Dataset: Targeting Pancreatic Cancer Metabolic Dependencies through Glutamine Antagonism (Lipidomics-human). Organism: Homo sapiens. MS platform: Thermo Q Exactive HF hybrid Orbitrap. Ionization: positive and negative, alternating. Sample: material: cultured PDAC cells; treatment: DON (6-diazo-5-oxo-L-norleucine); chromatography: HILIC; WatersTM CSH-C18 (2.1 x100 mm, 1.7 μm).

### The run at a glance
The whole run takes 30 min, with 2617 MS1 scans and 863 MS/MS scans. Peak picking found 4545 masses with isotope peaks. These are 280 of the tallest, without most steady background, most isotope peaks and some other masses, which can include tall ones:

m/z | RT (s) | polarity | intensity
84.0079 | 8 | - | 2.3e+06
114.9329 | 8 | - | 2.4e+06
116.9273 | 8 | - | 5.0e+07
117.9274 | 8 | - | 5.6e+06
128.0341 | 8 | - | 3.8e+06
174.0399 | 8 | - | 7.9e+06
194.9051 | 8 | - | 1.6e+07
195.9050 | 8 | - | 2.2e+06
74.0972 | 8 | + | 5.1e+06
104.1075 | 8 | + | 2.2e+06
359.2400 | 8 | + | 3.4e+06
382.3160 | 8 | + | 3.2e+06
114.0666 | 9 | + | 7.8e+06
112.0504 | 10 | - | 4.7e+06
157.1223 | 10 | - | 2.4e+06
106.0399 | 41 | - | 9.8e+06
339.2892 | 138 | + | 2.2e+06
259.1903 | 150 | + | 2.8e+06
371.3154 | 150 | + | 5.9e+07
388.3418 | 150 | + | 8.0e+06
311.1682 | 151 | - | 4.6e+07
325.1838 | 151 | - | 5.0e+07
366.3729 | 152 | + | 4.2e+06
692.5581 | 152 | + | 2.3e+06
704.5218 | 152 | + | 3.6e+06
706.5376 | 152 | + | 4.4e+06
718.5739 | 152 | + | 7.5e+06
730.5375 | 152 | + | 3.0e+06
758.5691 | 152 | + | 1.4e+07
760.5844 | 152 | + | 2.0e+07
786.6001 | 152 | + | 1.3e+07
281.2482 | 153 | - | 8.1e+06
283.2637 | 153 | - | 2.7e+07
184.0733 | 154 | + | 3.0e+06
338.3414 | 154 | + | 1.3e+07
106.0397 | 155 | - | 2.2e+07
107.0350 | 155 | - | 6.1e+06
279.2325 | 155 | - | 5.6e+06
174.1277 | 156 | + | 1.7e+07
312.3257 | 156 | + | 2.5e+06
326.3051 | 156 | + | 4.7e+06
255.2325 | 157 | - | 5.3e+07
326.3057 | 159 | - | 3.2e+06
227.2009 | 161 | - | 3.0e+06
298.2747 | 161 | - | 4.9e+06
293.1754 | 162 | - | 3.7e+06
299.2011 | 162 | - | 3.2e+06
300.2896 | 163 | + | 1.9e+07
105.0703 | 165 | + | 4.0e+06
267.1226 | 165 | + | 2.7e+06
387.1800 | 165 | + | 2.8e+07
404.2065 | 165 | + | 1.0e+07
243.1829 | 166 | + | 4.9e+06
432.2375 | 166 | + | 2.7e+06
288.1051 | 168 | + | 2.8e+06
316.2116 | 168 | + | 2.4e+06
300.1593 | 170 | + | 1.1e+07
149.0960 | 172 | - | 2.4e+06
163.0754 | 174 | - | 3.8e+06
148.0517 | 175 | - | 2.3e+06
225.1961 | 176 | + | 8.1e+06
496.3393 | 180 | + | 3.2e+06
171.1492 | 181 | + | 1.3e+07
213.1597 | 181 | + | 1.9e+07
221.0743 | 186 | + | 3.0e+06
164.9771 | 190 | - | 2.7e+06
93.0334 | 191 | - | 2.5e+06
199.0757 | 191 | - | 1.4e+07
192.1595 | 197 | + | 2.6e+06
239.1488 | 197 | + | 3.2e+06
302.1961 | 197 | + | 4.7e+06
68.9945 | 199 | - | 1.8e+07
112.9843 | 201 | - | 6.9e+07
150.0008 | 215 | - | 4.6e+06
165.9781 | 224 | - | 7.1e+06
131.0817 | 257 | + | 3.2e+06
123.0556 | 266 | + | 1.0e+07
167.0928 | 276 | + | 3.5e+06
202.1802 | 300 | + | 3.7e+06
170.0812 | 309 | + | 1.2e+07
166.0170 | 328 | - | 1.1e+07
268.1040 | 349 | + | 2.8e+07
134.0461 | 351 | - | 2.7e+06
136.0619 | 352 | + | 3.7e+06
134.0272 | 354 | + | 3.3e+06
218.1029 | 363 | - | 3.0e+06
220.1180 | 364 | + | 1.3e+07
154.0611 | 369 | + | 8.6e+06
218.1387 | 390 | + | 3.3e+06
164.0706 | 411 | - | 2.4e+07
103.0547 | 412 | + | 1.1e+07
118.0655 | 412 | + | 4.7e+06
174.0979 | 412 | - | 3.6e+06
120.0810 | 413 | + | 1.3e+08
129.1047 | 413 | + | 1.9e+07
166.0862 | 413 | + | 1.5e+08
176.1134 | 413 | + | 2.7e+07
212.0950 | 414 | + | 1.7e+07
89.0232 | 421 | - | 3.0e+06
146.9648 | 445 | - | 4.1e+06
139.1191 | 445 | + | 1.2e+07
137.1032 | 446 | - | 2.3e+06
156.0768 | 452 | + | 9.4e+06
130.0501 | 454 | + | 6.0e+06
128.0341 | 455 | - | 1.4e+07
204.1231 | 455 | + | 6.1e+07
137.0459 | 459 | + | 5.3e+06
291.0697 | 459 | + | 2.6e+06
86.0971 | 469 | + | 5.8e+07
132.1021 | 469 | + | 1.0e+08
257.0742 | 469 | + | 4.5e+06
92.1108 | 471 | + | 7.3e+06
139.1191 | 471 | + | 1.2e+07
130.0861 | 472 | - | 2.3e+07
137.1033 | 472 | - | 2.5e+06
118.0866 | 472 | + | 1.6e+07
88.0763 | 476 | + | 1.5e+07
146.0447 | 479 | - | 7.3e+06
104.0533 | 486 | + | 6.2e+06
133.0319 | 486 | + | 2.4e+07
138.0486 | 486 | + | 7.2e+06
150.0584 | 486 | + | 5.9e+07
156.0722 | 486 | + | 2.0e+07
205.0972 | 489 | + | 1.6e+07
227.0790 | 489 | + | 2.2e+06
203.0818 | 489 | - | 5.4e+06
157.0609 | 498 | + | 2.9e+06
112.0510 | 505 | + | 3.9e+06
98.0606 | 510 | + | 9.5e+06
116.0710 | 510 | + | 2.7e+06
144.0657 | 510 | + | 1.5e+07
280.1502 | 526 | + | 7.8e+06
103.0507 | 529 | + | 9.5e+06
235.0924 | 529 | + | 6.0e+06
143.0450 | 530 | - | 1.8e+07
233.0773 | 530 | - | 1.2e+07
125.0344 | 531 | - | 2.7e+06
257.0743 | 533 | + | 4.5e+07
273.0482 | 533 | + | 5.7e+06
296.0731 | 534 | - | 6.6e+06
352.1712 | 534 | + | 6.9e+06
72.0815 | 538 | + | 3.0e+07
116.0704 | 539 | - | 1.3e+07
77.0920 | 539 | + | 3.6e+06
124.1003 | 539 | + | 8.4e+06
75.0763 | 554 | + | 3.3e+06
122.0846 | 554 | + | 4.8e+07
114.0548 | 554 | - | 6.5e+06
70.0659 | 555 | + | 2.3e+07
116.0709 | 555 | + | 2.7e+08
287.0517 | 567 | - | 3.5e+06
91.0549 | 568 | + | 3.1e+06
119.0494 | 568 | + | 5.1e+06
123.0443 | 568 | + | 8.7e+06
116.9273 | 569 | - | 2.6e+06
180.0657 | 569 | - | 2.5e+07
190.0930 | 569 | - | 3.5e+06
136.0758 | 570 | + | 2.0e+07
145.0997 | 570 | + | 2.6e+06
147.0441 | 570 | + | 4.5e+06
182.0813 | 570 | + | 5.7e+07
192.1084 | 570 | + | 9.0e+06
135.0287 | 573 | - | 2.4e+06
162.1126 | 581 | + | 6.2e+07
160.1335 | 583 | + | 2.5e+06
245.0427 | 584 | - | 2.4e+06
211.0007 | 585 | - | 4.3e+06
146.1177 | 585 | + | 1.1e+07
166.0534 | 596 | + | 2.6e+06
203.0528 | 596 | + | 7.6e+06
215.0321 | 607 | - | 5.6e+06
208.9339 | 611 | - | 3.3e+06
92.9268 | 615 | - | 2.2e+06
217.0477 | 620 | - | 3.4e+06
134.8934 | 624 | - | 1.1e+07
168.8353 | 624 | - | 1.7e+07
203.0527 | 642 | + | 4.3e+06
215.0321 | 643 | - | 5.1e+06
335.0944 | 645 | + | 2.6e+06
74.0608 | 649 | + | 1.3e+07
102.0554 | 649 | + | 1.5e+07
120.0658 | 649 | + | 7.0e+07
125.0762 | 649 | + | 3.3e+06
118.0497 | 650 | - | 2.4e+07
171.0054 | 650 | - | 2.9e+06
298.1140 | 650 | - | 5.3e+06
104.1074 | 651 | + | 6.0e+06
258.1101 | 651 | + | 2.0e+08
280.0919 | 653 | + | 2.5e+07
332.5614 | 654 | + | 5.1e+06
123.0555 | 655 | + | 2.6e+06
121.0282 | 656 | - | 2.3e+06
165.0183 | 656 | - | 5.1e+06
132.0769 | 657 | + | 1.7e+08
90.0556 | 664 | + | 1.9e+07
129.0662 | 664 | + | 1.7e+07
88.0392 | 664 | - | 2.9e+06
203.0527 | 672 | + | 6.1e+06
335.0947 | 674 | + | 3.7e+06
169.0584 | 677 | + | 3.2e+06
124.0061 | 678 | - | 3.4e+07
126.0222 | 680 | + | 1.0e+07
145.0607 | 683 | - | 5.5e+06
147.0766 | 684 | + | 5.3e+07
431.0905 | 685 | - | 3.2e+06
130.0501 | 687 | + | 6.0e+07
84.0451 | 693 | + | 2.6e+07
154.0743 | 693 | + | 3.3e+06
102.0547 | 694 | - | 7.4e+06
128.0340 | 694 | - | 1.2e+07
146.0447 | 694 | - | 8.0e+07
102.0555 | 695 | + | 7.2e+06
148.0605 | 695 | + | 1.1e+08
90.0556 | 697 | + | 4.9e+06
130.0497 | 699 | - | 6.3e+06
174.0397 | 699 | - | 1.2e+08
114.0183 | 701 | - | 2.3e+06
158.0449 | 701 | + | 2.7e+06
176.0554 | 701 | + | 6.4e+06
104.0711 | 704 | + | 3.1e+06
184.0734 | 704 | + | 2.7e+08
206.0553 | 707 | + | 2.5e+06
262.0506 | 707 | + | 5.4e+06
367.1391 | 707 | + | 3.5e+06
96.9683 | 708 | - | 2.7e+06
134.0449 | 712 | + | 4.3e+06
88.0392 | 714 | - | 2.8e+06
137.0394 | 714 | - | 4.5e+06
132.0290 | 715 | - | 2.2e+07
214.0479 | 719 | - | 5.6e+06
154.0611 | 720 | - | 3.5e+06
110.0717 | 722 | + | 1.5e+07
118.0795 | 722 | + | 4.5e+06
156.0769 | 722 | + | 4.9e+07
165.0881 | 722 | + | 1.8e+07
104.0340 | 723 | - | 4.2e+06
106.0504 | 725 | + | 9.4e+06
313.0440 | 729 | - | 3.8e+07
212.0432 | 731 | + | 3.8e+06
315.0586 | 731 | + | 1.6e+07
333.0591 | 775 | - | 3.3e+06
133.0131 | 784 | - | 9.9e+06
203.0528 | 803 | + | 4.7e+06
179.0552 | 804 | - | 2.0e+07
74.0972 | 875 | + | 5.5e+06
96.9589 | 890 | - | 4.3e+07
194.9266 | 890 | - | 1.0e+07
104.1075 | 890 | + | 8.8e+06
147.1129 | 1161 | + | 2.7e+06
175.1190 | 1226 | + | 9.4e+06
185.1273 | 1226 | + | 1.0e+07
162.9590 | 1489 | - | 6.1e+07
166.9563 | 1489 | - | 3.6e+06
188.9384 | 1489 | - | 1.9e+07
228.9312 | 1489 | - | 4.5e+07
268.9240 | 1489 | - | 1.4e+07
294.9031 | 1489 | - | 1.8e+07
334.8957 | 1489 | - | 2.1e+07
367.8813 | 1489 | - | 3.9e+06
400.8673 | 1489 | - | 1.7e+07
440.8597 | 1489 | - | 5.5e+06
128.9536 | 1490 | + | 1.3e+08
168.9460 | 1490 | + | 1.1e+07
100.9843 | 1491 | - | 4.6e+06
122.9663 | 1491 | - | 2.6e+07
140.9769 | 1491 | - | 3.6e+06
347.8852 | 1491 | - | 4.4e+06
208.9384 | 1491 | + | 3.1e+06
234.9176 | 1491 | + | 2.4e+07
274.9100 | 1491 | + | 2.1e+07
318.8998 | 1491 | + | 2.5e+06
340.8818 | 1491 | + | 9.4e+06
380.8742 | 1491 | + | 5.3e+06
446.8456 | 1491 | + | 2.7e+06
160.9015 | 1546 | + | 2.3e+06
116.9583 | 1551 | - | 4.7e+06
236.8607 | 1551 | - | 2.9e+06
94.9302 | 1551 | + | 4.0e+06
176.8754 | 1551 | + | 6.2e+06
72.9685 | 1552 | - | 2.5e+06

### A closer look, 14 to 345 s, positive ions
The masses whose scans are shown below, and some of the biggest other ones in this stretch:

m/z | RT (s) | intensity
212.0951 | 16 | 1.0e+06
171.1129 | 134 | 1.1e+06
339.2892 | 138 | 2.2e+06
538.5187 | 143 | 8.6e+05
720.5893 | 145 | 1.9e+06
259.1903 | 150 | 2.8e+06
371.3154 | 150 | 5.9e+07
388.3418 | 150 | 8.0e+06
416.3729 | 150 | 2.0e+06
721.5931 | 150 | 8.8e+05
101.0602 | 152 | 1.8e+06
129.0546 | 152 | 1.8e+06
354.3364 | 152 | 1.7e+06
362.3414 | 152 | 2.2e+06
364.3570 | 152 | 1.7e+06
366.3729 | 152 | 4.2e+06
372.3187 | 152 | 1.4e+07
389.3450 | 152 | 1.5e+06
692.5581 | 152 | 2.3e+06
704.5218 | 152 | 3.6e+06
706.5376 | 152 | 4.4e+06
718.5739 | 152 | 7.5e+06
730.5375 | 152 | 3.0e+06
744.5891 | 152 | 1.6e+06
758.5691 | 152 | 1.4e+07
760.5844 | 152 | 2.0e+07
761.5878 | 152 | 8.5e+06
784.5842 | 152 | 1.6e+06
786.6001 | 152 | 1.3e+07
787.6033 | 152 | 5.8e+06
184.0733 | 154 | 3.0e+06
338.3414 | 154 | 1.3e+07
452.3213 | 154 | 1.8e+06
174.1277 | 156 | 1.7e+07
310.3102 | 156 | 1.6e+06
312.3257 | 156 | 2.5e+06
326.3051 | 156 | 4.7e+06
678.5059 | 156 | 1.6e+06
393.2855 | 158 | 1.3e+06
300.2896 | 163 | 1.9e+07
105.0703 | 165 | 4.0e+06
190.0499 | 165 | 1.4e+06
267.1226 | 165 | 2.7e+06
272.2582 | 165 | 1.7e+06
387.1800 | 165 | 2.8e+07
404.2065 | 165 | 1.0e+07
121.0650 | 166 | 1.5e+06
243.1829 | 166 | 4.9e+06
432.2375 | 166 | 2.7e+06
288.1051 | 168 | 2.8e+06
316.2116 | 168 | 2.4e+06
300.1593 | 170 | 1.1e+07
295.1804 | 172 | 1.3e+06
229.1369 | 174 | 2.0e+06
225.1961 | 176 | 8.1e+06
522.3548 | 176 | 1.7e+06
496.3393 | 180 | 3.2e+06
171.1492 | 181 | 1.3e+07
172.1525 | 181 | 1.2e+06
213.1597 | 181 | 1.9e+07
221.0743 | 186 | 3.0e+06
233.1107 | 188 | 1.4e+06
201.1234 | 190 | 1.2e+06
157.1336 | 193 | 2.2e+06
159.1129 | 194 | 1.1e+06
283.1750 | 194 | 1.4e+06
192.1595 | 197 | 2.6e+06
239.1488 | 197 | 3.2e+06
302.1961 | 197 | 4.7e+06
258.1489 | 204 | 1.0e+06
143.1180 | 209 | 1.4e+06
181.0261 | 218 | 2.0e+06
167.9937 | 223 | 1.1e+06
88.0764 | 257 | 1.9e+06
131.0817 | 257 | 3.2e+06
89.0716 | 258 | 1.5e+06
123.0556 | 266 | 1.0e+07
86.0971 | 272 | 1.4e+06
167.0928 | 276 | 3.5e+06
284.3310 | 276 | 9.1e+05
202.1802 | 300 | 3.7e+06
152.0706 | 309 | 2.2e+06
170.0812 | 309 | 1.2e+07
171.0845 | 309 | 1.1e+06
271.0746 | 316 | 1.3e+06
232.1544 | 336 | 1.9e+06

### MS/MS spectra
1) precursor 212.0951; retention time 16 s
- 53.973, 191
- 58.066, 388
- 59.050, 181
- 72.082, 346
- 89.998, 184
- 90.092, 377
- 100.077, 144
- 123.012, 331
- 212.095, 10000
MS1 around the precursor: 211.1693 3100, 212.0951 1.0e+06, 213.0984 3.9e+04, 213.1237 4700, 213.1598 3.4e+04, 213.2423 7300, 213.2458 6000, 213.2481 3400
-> [M+H]+ of C7H17NO4S; best candidate, uncertain: C[N+](C)(CCO)CCCS(=O)(=O)[O-]. Likely class: Organic sulfonic acids and derivatives.
Assigned peaks:
58.066 C3H8N+
72.082 C4H10N+
90.092 C4H12NO+
100.077 C5H10NO+
123.012 C3H7O3S+
212.095 C7H18NO4S+ (precursor)
Possible structures for C7H17NO4S [M+H]+ (probability):
C[N+](C)(CCO)CCCS(=O)(=O)[O-]: 0.68
none of these: 0.32

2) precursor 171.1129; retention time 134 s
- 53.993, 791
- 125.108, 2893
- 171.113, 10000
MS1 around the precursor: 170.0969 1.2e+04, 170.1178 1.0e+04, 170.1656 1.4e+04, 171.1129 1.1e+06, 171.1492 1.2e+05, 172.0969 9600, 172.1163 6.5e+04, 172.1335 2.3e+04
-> Ion formula C8H15N2O2+; adduct and structure open. This scan alone may not settle the call.
Assigned peaks:
125.108 C7H13N2+
171.113 C8H15N2O2+ (precursor)

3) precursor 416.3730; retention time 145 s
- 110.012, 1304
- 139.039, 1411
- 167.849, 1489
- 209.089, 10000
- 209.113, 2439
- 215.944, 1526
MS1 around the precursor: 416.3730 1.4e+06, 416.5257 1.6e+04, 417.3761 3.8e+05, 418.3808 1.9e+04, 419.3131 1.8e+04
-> Best ion formula, uncertain: C24H50NO4+. Much of the strong signal is not assigned to this ion.

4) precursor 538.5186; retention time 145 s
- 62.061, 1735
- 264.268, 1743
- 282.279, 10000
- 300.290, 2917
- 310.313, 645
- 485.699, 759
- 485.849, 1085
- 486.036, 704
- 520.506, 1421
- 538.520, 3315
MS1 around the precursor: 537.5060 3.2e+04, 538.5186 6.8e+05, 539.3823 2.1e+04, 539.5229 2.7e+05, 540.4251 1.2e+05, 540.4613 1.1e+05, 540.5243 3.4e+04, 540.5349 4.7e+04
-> Best ion formula, uncertain: C34H68NO3+. This spectrum alone may not be enough to confirm it.
Assigned peaks:
62.061 C2H8NO+
282.279 C18H36NO+
300.290 C18H38NO2+
310.313 C20H40NO+
538.520 C34H68NO3+ (precursor)

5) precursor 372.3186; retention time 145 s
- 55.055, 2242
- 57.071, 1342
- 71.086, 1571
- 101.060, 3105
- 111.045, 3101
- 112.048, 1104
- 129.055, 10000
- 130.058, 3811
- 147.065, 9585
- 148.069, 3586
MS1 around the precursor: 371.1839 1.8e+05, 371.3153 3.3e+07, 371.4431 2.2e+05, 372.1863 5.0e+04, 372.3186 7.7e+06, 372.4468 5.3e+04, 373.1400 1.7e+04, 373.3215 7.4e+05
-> [M+H]+ of C22H42O4, probably Di(2-ethylhexyl) adipate, CCCCC(CC)COC(=O)CCCCC(=O)OCC(CC)CCCC. Likely class: Fatty Acyls. The selected precursor is its M+1 isotope peak.

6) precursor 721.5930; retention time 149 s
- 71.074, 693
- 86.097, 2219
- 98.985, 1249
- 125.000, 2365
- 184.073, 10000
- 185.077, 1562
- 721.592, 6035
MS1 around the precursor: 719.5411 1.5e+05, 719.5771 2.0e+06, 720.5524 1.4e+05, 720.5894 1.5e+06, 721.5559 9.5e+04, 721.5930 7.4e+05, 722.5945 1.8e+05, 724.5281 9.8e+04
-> Ion formula C40H83NO7P+; adduct and structure open. Likely class: Glycerophospholipids. The selected precursor is its M+1 isotope peak.

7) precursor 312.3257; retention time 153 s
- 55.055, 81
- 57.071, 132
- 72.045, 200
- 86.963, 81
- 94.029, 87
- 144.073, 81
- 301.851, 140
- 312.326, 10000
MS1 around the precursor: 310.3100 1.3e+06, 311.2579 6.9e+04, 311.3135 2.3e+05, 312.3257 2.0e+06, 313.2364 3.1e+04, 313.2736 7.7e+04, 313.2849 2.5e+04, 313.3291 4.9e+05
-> Best ion formula, uncertain: C20H42NO+.
Assigned peaks:
55.055 C4H7+
57.071 C4H9+
72.045 C3H6NO+
312.326 C20H42NO+ (precursor)

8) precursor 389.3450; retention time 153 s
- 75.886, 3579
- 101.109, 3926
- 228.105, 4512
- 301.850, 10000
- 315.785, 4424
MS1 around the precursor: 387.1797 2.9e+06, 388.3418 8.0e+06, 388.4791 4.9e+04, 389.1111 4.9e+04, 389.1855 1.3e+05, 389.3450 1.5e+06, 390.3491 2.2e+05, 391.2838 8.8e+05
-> Best ion formula, uncertain: C22H46NO4+. The selected precursor is its M+1 isotope peak.

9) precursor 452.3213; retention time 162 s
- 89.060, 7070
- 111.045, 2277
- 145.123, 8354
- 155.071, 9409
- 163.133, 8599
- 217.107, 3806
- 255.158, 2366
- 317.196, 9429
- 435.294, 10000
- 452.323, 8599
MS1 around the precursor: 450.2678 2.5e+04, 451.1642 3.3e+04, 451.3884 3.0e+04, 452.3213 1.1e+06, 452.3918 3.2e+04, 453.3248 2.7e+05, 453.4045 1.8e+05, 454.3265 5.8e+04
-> Ion formula C22H46NO8+; adduct and structure open.
Assigned peaks:
89.060 C4H9O2+
111.045 C6H7O2+
145.123 C8H17O2+
155.071 C8H11O3+
163.133 C8H19O3+
217.107 C10H17O5+
452.323 C22H46NO8+ (precursor)

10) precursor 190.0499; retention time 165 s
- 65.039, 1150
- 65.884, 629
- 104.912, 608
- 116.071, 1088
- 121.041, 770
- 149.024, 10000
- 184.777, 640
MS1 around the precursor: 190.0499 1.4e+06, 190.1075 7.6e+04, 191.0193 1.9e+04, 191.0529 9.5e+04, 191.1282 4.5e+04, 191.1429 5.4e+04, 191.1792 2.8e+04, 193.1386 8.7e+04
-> Ion formula C10H8NO3+; adduct and structure open. This scan alone may not settle the call.
Assigned peaks:
65.039 C5H5+
149.024 C8H5O3+

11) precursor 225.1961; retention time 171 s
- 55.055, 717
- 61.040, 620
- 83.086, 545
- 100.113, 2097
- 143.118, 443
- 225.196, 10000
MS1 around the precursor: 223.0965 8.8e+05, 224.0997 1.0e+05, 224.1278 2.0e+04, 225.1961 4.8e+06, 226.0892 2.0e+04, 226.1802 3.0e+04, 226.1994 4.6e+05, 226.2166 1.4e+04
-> C13H24N2O, seen as [M+H]+. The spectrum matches Dicyclohexylurea, O=C(NC1CCCCC1)NC1CCCCC1 (MSI level 2). (Organic acids and derivatives / Organic carbonic acids and derivatives).
Assigned peaks:
55.055 C4H7+
83.086 C6H11+ (*C1CCCCC1)
100.113 C6H14N+ (*NC1CCCCC1)
143.118 C7H15N2O+ (*NC(=O)NC1CCCCC1)
225.196 C13H25N2O+ (precursor)

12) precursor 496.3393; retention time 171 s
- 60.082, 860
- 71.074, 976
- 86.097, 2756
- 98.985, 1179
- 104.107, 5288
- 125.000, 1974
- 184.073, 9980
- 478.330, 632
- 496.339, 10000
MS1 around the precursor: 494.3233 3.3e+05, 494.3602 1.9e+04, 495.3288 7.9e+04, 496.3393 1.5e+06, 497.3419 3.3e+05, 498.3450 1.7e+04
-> [M+H]+ of LPC 16:0, C24H50NO7P (rule-based lipid annotation).
Assigned peaks:
60.082 C3H10N+
86.097 C5H12N+
98.985 H4O4P+
104.107 C5H14NO+
125.000 C2H6O4P+
184.073 C5H15NO4P+
478.330 C24H49NO6P+
496.339 C24H51NO7P+ (precursor)

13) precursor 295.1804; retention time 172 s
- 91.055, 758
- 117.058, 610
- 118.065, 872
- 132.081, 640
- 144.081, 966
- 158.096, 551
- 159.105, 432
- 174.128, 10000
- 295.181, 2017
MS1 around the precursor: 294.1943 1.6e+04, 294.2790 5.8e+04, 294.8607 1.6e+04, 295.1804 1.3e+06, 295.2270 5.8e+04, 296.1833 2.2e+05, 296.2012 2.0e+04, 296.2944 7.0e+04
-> Ion C19H23N2O+, likely [M+H]+ of C19H22N2O; structure open.
Assigned peaks:
91.055 C7H7+
118.065 C8H8N+
132.081 C9H10N+
144.081 C10H10N+
158.096 C11H12N+
174.128 C12H16N+
295.181 C19H23N2O+ (precursor)

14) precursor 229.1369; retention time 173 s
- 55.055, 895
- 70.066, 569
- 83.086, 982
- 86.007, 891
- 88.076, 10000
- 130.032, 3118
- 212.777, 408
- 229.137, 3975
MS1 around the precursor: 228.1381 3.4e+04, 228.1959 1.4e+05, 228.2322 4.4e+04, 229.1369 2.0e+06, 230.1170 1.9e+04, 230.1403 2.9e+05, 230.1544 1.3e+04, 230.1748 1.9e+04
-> Ion formula C11H21N2OS+; adduct and structure open. Likely class: Oxazinanes.
Assigned peaks:
55.055 C4H7+
70.066 C4H8N+
83.086 C6H11+
86.007 C3H4NS+
88.076 C4H10NO+
130.032 C5H8NOS+
229.137 C11H21N2OS+ (precursor)

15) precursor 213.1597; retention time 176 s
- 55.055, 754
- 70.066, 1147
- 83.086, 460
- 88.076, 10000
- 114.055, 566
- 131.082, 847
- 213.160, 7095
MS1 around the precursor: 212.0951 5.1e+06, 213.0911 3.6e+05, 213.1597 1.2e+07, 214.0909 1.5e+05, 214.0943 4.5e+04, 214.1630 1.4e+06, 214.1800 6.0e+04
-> Ion formula C11H21N2O2+; adduct and structure open. Likely class: Oxazinanes.
Assigned peaks:
55.055 C4H7+
70.066 C4H8N+
83.086 C6H11+
88.076 C4H10NO+
114.055 C5H8NO2+
131.082 C5H11N2O2+
213.160 C11H21N2O2+ (precursor)

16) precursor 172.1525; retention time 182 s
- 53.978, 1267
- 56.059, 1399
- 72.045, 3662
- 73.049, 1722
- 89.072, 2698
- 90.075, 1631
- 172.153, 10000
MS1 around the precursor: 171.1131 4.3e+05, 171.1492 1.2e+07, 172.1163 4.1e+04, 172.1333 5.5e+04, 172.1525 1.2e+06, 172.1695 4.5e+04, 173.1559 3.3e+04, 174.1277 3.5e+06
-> Ion C9H19N2O+, likely [M+H]+ of C9H18N2O; structure open. The selected precursor is its M+1 isotope peak.

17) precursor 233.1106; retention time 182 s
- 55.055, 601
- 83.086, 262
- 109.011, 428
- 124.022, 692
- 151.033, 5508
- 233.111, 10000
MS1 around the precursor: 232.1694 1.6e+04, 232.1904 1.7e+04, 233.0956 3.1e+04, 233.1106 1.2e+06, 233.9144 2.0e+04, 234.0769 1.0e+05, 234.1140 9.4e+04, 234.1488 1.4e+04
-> Neutral formula C13H16N2S ([M+H]+); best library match N-Cyclohexyl-1,3-benzothiazol-2-amine, SMILES c1ccc2sc(NC3CCCCC3)nc2c1.
Assigned peaks:
55.055 C4H7+
83.086 C6H11+ (*C1CCCCC1)
109.011 C6H5S+
124.022 C6H6NS+
151.033 C7H7N2S+ (*Nc1nc2ccccc2s1)
233.111 C13H17N2S+ (precursor)

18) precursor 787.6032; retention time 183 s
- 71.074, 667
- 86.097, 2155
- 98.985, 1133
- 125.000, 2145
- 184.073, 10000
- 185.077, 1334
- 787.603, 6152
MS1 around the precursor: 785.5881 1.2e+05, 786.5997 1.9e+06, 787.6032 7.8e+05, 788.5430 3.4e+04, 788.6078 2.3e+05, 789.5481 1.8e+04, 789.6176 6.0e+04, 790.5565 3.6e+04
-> Best ion formula, uncertain: C44H85NO8P+. Likely class: Glycerophospholipids. The selected precursor is its M+1 isotope peak.

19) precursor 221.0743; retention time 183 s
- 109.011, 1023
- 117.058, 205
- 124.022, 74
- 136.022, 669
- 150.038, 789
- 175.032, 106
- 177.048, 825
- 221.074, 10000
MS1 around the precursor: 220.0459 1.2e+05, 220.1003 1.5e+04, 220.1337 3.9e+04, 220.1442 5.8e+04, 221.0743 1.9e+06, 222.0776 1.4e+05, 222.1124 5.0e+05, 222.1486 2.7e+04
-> Level 2: 2-(4-Morpholinyl)benzothiazole | C11H12N2OS | [M+H]+ | c1ccc2sc(N3CCOCC3)nc2c1.
Assigned peaks:
109.011 C6H5S+
117.058 C8H7N+•
124.022 C6H6NS+
136.022 C7H6NS+ (*c1nc2ccccc2s1)
150.038 C8H8NS+
175.032 C9H7N2S+
177.048 C9H9N2S+
221.074 C11H13N2OS+ (precursor)

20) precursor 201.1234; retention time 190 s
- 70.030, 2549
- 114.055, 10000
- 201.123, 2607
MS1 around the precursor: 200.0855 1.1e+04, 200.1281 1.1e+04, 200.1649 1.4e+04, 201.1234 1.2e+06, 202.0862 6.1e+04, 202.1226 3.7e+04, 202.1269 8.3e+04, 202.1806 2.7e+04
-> [M+H]+ of C9H16N2O3, probably dimorpholin-4-ylmethanone, O=C(N1CCOCC1)N1CCOCC1. Likely class: Oxazinanes.
Assigned peaks:
70.030 C3H4NO+
114.055 C5H8NO2+ (*C(=O)N1CCOCC1)
201.123 C9H17N2O3+ (precursor)
Possible structures for C9H16N2O3 [M+H]+ (probability):
dimorpholin-4-ylmethanone, O=C(N1CCOCC1)N1CCOCC1: 0.72
none of these: 0.28

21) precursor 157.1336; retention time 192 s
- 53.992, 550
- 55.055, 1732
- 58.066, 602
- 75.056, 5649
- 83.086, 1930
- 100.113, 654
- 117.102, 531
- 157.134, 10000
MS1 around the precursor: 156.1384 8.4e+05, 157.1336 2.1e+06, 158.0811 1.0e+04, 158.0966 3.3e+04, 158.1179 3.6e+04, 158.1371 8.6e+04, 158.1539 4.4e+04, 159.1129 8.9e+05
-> Ion C8H17N2O+, likely [M+H]+ of C8H16N2O; structure open.
Assigned peaks:
55.055 C4H7+
58.066 C3H8N+
75.056 C2H7N2O+
83.086 C6H11+
100.113 C6H14N+
117.102 C5H13N2O+
157.134 C8H17N2O+ (precursor)
Possible structures for C8H16N2O [M+H]+ (probability):
1-cyclohexyl-3-methylurea, CNC(=O)NC1CCCCC1: 0.36
none of these: 0.64

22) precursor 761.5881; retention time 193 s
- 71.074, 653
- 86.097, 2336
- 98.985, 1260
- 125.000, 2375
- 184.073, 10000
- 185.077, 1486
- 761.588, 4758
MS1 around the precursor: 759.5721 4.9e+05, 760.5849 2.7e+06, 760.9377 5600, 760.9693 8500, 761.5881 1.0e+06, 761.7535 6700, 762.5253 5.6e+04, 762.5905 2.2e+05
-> Ion formula C42H83NO8P+; adduct and structure open. Likely class: Glycerophospholipids. The selected precursor is its M+1 isotope peak.

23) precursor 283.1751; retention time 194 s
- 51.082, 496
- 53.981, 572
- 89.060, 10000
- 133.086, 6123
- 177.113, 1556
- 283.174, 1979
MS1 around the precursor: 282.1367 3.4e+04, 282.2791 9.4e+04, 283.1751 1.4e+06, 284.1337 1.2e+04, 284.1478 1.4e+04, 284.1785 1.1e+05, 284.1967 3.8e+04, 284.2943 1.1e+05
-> [M+H]+ of C12H26O7; best candidate, uncertain: Hexaethylene glycol, OCCOCCOCCOCCOCCOCCO. Likely class: Organooxygen compounds.
Assigned peaks:
89.060 C4H9O2+
133.086 C6H13O3+
177.113 C8H17O4+
283.174 C12H27O7+ (precursor)
Possible structures for C12H26O7 [M+H]+ (probability):
Hexaethylene glycol, OCCOCCOCCOCCOCCOCCO: 0.68
none of these: 0.32

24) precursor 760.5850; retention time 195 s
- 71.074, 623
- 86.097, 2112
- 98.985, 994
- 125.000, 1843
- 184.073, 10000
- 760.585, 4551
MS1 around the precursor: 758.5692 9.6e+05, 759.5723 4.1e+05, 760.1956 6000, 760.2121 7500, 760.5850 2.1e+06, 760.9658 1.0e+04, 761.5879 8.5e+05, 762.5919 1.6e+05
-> Fragments are those of a phosphatidylcholine. Mass fits PC 34:1, C42H82NO8P, as [M+H]+.
Assigned peaks:
86.097 C5H12N+
98.985 H4O4P+
125.000 C2H6O4P+
184.073 C5H15NO4P+
760.585 C42H83NO8P+ (precursor)

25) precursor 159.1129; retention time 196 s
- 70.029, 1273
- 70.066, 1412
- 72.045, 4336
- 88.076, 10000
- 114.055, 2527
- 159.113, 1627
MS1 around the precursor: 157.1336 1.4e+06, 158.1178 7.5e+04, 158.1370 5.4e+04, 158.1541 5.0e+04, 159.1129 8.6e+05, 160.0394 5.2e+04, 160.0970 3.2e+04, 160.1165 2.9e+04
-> Ion C7H15N2O2+, likely [M+H]+ of C7H14N2O2; structure open.
Assigned peaks:
70.029 C3H4NO+
70.066 C4H8N+
72.045 C3H6NO+
88.076 C4H10NO+
114.055 C5H8NO2+
159.113 C7H15N2O2+ (precursor)
Possible structures for C7H14N2O2 [M+H]+ (probability):
N-ethylmorpholine-4-carboxamide, CCNC(=O)N1CCOCC1: 0.35
none of these: 0.65

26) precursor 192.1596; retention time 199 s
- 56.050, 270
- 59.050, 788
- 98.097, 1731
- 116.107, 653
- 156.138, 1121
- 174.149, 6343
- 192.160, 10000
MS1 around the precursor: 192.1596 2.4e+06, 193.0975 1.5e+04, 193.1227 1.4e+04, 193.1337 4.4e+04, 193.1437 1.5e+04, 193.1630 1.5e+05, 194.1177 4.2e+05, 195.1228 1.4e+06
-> C9H21NO3, seen as [M+H]+. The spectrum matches Triisopropanolamine, CC(O)CN(CC(C)O)CC(C)O (MSI level 2).
Assigned peaks:
59.050 C3H7O+
98.097 C6H12N+
116.107 C6H14NO+
174.149 C9H20NO2+
192.160 C9H22NO3+ (precursor)

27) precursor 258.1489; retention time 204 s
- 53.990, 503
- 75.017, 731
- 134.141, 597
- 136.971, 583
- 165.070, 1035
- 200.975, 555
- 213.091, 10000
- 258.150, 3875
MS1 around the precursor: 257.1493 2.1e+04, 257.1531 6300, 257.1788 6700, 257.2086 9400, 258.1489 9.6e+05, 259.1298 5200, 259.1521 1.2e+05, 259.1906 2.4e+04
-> Best ion formula, uncertain: C16H20NO2+. This scan alone may not settle the call.
Assigned peaks:
165.070 C13H9+
213.091 C14H13O2+
258.150 C16H20NO2+ (precursor)

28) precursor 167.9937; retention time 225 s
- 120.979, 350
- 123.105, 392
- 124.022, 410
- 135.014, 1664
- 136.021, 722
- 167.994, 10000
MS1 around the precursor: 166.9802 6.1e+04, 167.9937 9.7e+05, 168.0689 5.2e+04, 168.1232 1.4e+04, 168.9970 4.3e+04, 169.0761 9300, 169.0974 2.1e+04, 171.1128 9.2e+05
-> [M+H]+ of C7H5NS2, probably 2-Mercaptobenzothiazole, Sc1nc2ccccc2s1.
Assigned peaks:
124.022 C6H6NS+
135.014 C7H5NS+•
136.021 C7H6NS+
167.994 C7H6NS2+ (precursor)
Possible structures for C7H5NS2 [M+H]+ (probability):
2-Mercaptobenzothiazole, Sc1nc2ccccc2s1: 0.86
none of these: 0.14

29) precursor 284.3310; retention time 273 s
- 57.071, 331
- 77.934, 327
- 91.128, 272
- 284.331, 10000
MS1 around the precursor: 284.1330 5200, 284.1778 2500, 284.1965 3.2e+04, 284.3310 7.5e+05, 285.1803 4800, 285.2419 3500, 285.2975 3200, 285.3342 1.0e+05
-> Best ion formula, uncertain: C19H42N+.

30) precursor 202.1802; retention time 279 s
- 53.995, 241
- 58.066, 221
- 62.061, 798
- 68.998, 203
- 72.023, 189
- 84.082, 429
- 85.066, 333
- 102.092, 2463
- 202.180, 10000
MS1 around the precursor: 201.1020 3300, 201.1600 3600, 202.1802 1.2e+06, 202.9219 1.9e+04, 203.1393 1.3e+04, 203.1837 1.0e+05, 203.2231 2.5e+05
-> Level 2: 4-Hydroxy-1-(2-hydroxyethyl)-2,2,6,6-tetramethylpiperidine | C11H23NO2 | [M+H]+ | OCCN1C(C)(C)CC(O)CC1(C)C.
Assigned peaks:
58.066 C3H8N+
62.061 C2H8NO+
84.082 C5H10N+ tetrahydropyridinium (piperidine type)
85.066 C5H9O+
102.092 C5H12NO+
202.180 C11H24NO2+ (precursor)

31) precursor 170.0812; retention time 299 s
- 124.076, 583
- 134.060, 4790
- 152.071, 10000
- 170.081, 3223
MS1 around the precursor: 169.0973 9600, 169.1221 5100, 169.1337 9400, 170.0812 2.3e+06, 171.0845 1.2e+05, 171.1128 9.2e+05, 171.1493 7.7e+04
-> [M+H]+ of C8H11NO3, probably pyridoxine, Cc1ncc(CO)c(CO)c1O. Likely class: Pyridines and derivatives.
Assigned peaks:
124.076 C7H10NO+
134.060 C8H8NO+
152.071 C8H10NO2+
170.081 C8H12NO3+ (precursor)
Possible structures for C8H11NO3 [M+H]+ (probability):
pyridoxine, Cc1ncc(CO)c(CO)c1O: 0.90
none of these: 0.10

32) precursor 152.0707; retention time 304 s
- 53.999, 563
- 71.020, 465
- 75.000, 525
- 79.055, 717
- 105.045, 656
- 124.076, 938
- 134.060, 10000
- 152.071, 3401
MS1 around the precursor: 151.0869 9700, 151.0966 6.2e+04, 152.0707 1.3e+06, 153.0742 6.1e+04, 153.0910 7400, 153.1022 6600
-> Elutes with scan 31, and together they fit one molecule, C8H11NO3, as [M+H]+ there and [M+H-H2O]+ here. The ion is then C8H10NO2+.
Assigned peaks:
79.055 C6H7+
124.076 C7H10NO+
134.060 C8H8NO+
152.071 C8H10NO2+ (precursor)

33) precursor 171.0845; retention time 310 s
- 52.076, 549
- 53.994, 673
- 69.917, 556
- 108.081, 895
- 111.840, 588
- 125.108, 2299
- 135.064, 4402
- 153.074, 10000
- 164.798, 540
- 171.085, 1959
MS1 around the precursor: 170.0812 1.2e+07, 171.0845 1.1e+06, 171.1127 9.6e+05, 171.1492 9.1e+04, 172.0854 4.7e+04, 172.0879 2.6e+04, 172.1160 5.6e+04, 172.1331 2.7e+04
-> Ion formula C8H12NO3+; adduct and structure open. The selected precursor is its M+1 isotope peak. The spectrum may be mixed.

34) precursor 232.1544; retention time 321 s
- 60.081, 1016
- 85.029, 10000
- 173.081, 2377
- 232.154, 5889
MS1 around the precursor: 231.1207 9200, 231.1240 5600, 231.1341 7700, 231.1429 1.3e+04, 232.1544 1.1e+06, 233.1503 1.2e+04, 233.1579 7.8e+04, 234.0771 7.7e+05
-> Fragments are those of a acylcarnitine. Mass fits CAR 4:0, C11H21NO4, as [M+H]+.
Assigned peaks:
60.081 C3H10N+
85.029 C4H5O2+
173.081 C8H13O4+
232.154 C11H22NO4+ (precursor)

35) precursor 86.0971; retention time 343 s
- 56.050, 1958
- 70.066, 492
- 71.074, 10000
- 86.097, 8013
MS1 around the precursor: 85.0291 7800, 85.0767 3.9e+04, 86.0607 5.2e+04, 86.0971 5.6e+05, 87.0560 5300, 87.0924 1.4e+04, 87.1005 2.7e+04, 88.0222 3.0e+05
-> Best ion formula, uncertain: C5H12N+.
Assigned peaks:
56.050 C3H6N+
70.066 C4H8N+
86.097 C5H12N+ (precursor)
Possible structures (probability):
n,n,n-trimethylethenaminium, C=C[N+](C)(C)C as [M]+: 0.17
diethyl(methanidylidene)azanium, [CH-]=[N+](CC)CC as [M+H]+: 0.07
N-ethenyl-N-methylethanamine, C=CN(C)CC as [M+H]+: 0.03
none of these: 0.73

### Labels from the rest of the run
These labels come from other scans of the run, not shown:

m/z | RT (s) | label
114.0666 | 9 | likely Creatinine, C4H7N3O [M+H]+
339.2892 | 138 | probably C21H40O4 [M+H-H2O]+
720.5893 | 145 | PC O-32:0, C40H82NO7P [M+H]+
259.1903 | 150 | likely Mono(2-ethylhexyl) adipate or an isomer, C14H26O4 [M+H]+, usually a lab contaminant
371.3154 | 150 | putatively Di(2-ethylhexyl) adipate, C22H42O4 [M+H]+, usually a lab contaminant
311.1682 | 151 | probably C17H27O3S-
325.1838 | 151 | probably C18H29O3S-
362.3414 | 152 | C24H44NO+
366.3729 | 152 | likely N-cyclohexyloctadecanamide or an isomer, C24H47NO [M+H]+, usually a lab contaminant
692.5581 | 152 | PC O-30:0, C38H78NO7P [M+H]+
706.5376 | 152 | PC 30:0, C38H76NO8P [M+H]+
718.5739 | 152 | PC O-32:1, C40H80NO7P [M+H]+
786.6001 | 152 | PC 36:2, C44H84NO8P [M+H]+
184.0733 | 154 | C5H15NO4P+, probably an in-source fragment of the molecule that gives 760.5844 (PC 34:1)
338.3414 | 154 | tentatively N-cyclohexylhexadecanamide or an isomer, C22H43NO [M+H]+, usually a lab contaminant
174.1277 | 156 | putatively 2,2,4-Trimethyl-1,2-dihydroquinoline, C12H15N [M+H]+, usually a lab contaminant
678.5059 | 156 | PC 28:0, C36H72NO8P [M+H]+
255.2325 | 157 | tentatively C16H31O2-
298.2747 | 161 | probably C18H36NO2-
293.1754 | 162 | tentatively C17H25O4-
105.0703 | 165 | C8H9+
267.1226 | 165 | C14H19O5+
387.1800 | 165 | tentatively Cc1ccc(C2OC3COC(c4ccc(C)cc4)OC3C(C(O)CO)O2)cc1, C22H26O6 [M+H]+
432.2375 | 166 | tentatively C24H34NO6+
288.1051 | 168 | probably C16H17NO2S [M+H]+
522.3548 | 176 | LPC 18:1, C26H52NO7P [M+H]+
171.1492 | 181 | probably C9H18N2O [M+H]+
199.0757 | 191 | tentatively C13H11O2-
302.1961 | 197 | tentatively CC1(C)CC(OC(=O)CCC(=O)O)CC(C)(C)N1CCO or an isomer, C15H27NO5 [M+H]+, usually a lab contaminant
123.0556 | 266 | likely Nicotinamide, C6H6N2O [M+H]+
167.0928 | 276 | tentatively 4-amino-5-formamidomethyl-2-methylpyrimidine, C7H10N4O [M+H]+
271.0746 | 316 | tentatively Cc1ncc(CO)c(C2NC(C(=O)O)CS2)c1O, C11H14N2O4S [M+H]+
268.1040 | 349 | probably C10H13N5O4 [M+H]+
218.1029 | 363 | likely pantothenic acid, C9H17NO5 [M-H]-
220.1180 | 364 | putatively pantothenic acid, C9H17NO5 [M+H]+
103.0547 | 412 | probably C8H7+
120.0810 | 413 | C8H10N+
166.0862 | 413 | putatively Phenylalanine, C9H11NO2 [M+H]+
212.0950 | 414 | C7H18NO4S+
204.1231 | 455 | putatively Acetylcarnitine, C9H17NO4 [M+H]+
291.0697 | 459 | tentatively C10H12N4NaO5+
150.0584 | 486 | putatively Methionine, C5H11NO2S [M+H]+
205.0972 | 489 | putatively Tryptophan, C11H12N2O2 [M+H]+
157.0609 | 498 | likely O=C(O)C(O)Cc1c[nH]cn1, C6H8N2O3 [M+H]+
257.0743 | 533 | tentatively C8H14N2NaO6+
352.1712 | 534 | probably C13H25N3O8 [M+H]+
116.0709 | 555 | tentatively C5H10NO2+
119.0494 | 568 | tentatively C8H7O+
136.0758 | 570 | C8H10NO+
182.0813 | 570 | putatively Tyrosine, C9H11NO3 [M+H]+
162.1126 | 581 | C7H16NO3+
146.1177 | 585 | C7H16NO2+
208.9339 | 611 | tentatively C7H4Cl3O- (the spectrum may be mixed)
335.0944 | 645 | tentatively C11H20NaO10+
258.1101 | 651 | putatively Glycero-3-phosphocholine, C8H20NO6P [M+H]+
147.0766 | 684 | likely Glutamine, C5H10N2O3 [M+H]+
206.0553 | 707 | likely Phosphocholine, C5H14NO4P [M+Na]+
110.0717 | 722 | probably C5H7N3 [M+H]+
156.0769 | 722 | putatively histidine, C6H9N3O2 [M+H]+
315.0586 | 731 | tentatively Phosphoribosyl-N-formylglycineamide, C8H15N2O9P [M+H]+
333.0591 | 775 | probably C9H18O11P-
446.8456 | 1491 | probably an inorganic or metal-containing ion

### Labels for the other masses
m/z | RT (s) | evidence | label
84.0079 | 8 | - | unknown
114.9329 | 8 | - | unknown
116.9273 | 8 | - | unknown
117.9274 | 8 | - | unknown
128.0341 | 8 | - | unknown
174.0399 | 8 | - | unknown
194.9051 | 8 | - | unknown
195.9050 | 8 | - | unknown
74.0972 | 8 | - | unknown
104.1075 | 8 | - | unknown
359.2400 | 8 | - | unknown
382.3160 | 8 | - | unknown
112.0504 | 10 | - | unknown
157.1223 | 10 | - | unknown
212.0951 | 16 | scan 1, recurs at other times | tentatively C[N+](C)(CCO)CCCS(=O)(=O)[O-], C7H17NO4S [M+H]+, usually a lab contaminant (perhaps background, or a peak's tail)
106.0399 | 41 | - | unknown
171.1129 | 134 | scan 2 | probably C8H15N2O2+
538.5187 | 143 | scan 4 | tentatively C34H68NO3+
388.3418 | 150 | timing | probably [M+NH4]+ of the molecule that gives 371.3154 (putatively Di(2-ethylhexyl) adipate), usually a lab contaminant
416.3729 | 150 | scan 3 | tentatively C24H50NO4+ (the spectrum may be mixed)
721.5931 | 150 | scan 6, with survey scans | probably an isotope peak of 720.5893
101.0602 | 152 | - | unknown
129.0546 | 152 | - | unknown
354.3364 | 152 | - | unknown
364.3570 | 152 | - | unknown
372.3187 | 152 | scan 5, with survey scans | probably an isotope peak of 371.3154
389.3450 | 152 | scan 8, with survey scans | probably an isotope peak of 388.3418
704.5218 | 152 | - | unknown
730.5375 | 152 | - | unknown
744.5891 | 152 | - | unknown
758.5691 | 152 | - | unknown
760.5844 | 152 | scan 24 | PC 34:1, C42H82NO8P [M+H]+
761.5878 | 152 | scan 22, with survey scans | probably an isotope peak of 760.5844
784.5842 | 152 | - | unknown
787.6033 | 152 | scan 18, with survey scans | probably an isotope peak of 786.6001
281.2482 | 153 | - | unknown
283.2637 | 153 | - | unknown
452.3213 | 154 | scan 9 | C22H46NO8+
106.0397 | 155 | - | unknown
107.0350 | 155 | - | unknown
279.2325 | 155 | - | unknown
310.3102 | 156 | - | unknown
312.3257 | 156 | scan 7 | tentatively C20H42NO+
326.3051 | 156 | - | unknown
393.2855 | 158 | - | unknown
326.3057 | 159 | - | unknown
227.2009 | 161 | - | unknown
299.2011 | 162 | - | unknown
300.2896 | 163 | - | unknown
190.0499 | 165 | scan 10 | probably C10H8NO3+
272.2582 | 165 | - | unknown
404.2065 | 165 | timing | probably [M+NH4]+ of the molecule that gives 387.1800 (C22H26O6)
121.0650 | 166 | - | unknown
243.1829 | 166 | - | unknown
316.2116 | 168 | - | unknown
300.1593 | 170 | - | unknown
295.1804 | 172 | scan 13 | probably C19H22N2O [M+H]+
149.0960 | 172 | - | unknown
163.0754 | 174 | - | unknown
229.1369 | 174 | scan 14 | C11H21N2OS+
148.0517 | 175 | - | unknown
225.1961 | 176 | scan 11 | putatively Dicyclohexylurea, C13H24N2O [M+H]+, usually a lab contaminant
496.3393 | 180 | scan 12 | LPC 16:0, C24H50NO7P [M+H]+
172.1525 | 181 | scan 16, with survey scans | probably an isotope peak of 171.1492
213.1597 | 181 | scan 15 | C11H21N2O2+
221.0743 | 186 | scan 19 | putatively 2-(4-Morpholinyl)benzothiazole, C11H12N2OS [M+H]+, usually a lab contaminant
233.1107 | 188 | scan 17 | putatively N-Cyclohexyl-1,3-benzothiazol-2-amine, C13H16N2S [M+H]+, usually a lab contaminant
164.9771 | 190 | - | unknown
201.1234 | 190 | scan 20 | likely dimorpholin-4-ylmethanone, C9H16N2O3 [M+H]+, usually a lab contaminant
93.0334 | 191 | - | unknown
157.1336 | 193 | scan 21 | probably C8H16N2O [M+H]+
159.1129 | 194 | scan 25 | probably C7H14N2O2 [M+H]+
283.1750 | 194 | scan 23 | tentatively Hexaethylene glycol, C12H26O7 [M+H]+, usually a lab contaminant
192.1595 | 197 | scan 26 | putatively Triisopropanolamine, C9H21NO3 [M+H]+, usually a lab contaminant
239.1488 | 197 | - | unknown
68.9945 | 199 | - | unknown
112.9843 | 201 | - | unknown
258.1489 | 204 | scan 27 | tentatively C16H20NO2+
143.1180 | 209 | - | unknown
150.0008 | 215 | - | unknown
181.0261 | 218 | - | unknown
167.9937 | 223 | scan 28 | likely 2-Mercaptobenzothiazole, C7H5NS2 [M+H]+, usually a lab contaminant
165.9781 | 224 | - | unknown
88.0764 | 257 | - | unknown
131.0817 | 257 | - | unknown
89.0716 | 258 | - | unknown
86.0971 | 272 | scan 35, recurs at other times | tentatively C5H12N+ (perhaps background, or a peak's tail)
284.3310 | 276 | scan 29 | tentatively C19H42N+
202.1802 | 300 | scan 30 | putatively 4-Hydroxy-1-(2-hydroxyethyl)-2,2,6,6-tetramethylpiperidine, C11H23NO2 [M+H]+, usually a lab contaminant
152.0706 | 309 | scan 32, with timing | probably [M+H-H2O]+ of the molecule that gives 170.0812 (likely pyridoxine)
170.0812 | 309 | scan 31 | likely pyridoxine, C8H11NO3 [M+H]+
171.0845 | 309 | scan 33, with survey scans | probably an isotope peak of 170.0812
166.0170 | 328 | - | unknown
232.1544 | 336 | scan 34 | CAR 4:0, C11H21NO4 [M+H]+
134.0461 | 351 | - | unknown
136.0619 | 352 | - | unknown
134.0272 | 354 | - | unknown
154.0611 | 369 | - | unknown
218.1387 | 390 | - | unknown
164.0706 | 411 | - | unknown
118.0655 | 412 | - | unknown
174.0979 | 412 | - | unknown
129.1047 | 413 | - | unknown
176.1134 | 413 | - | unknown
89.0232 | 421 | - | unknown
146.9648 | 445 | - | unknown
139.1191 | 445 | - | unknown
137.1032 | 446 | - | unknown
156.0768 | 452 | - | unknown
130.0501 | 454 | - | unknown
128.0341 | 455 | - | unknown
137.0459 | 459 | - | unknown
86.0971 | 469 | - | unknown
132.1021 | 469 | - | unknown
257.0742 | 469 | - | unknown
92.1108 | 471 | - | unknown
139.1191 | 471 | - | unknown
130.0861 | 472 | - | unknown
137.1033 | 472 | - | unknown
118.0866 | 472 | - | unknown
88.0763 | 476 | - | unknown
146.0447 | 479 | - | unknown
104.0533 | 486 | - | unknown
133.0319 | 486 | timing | probably [M+H-NH3]+ of the molecule that gives 150.0584 (putatively Methionine)
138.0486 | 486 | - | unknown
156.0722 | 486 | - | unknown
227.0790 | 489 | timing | probably [M+Na]+ of the molecule that gives 205.0972 (putatively Tryptophan)
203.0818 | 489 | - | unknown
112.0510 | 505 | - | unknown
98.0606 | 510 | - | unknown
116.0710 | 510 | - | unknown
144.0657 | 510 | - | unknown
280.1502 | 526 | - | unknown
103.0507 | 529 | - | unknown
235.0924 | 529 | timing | probably [M+H]+ of the molecule that gives 257.0743 (tentatively C8H14N2O6)
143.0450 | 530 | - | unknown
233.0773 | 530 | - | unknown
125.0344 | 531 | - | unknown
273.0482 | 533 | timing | probably [M+K]+ of the molecule that gives 257.0743 (tentatively C8H14N2O6)
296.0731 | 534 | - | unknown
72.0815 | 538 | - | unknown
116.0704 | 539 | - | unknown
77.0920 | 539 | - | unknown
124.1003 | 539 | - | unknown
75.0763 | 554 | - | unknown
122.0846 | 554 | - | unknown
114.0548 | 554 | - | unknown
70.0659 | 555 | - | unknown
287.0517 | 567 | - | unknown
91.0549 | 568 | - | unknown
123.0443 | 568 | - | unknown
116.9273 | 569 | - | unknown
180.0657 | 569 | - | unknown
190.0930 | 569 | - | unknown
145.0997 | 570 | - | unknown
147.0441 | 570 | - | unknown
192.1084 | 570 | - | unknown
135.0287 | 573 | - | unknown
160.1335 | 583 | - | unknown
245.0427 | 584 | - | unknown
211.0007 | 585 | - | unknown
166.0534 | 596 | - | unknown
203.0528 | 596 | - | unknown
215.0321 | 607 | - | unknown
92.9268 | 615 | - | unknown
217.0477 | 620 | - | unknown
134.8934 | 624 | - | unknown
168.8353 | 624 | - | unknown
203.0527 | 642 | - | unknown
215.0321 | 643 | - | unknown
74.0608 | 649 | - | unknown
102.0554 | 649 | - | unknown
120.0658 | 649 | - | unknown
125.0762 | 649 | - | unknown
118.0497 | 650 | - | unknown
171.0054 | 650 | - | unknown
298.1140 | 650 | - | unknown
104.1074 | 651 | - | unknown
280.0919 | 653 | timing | probably [M+Na]+ of the molecule that gives 258.1101 (putatively Glycero-3-phosphocholine)
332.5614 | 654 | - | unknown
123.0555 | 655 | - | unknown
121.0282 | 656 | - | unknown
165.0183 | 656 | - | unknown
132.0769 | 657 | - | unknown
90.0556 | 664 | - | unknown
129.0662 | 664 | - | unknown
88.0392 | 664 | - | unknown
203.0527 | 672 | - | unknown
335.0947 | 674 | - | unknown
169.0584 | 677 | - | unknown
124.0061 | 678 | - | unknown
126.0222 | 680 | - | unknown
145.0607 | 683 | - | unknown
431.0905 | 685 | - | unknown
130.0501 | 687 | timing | probably [M+H-NH3]+ of the molecule that gives 147.0766 (likely Glutamine)
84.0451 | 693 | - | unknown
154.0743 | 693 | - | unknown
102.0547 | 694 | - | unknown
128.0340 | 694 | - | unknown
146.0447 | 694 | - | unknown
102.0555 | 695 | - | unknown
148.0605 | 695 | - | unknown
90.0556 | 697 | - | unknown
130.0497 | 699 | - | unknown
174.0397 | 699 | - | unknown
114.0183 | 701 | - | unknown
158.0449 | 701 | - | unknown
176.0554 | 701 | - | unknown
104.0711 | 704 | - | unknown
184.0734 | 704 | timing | probably [M+H]+ of the molecule that gives 206.0553 (likely Phosphocholine)
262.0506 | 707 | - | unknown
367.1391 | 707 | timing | probably [2M+H]+ of the molecule that gives 206.0553 (likely Phosphocholine)
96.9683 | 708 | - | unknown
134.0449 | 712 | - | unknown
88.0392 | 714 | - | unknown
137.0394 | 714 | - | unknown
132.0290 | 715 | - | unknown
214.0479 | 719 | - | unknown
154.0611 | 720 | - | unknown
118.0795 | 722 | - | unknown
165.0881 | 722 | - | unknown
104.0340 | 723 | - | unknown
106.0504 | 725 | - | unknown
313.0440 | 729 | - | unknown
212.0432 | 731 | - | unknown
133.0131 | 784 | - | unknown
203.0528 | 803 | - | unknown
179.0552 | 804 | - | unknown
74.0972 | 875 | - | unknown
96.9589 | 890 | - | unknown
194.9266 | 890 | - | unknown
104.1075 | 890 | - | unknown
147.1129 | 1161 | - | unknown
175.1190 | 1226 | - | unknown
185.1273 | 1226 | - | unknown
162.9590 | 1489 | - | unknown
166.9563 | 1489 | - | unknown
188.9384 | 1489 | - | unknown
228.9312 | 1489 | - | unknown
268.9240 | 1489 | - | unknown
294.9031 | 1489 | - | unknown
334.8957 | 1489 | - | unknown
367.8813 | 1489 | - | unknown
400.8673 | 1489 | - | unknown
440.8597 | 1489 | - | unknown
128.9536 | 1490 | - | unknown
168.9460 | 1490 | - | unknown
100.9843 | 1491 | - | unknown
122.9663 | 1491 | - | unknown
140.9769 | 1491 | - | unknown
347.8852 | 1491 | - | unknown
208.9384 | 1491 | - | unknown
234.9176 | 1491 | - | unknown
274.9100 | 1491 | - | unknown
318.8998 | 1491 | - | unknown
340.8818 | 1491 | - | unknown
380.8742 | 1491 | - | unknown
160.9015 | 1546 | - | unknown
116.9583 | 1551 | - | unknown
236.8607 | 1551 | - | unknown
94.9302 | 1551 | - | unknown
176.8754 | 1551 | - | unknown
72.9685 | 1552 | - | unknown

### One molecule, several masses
- At 150 s, 2 masses probably come from one molecule, putatively Di(2-ethylhexyl) adipate (C22H42O4), usually a lab contaminant: 371.3154 [M+H]+ and 388.3418 [M+NH4]+.
- At 152 s, 2 masses probably come from one molecule, PC 34:1 (C42H82NO8P): 760.5844 [M+H]+ and 184.0733 fragment.
- At 165 s, 2 masses probably come from one molecule, tentatively Cc1ccc(C2OC3COC(c4ccc(C)cc4)OC3C(C(O)CO)O2)cc1 (C22H26O6): 387.1800 [M+H]+ and 404.2065 [M+NH4]+.
- At 309 s, 2 masses probably come from one molecule, likely pyridoxine (C8H11NO3): 170.0812 [M+H]+ and 152.0706 [M+H-H2O]+.
- At 486 s, 2 masses probably come from one molecule, putatively Methionine (C5H11NO2S): 150.0584 [M+H]+ and 133.0319 [M+H-NH3]+.
- At 489 s, 2 masses probably come from one molecule, putatively Tryptophan (C11H12N2O2): 205.0972 [M+H]+ and 227.0790 [M+Na]+.
- At 533 s, 3 masses probably come from one molecule, C8H14N2O6: 257.0743 [M+Na]+, 235.0924 [M+H]+ and 273.0482 [M+K]+.
- At 651 s, 2 masses probably come from one molecule, putatively Glycero-3-phosphocholine (C8H20NO6P): 258.1101 [M+H]+ and 280.0919 [M+Na]+.
- At 684 s, 2 masses probably come from one molecule, likely Glutamine (C5H10N2O3): 147.0766 [M+H]+ and 130.0501 [M+H-NH3]+.
- At 707 s, 3 masses probably come from one molecule, likely Phosphocholine (C5H14NO4P): 206.0553 [M+Na]+, 184.0734 [M+H]+ and 367.1391 [2M+H]+.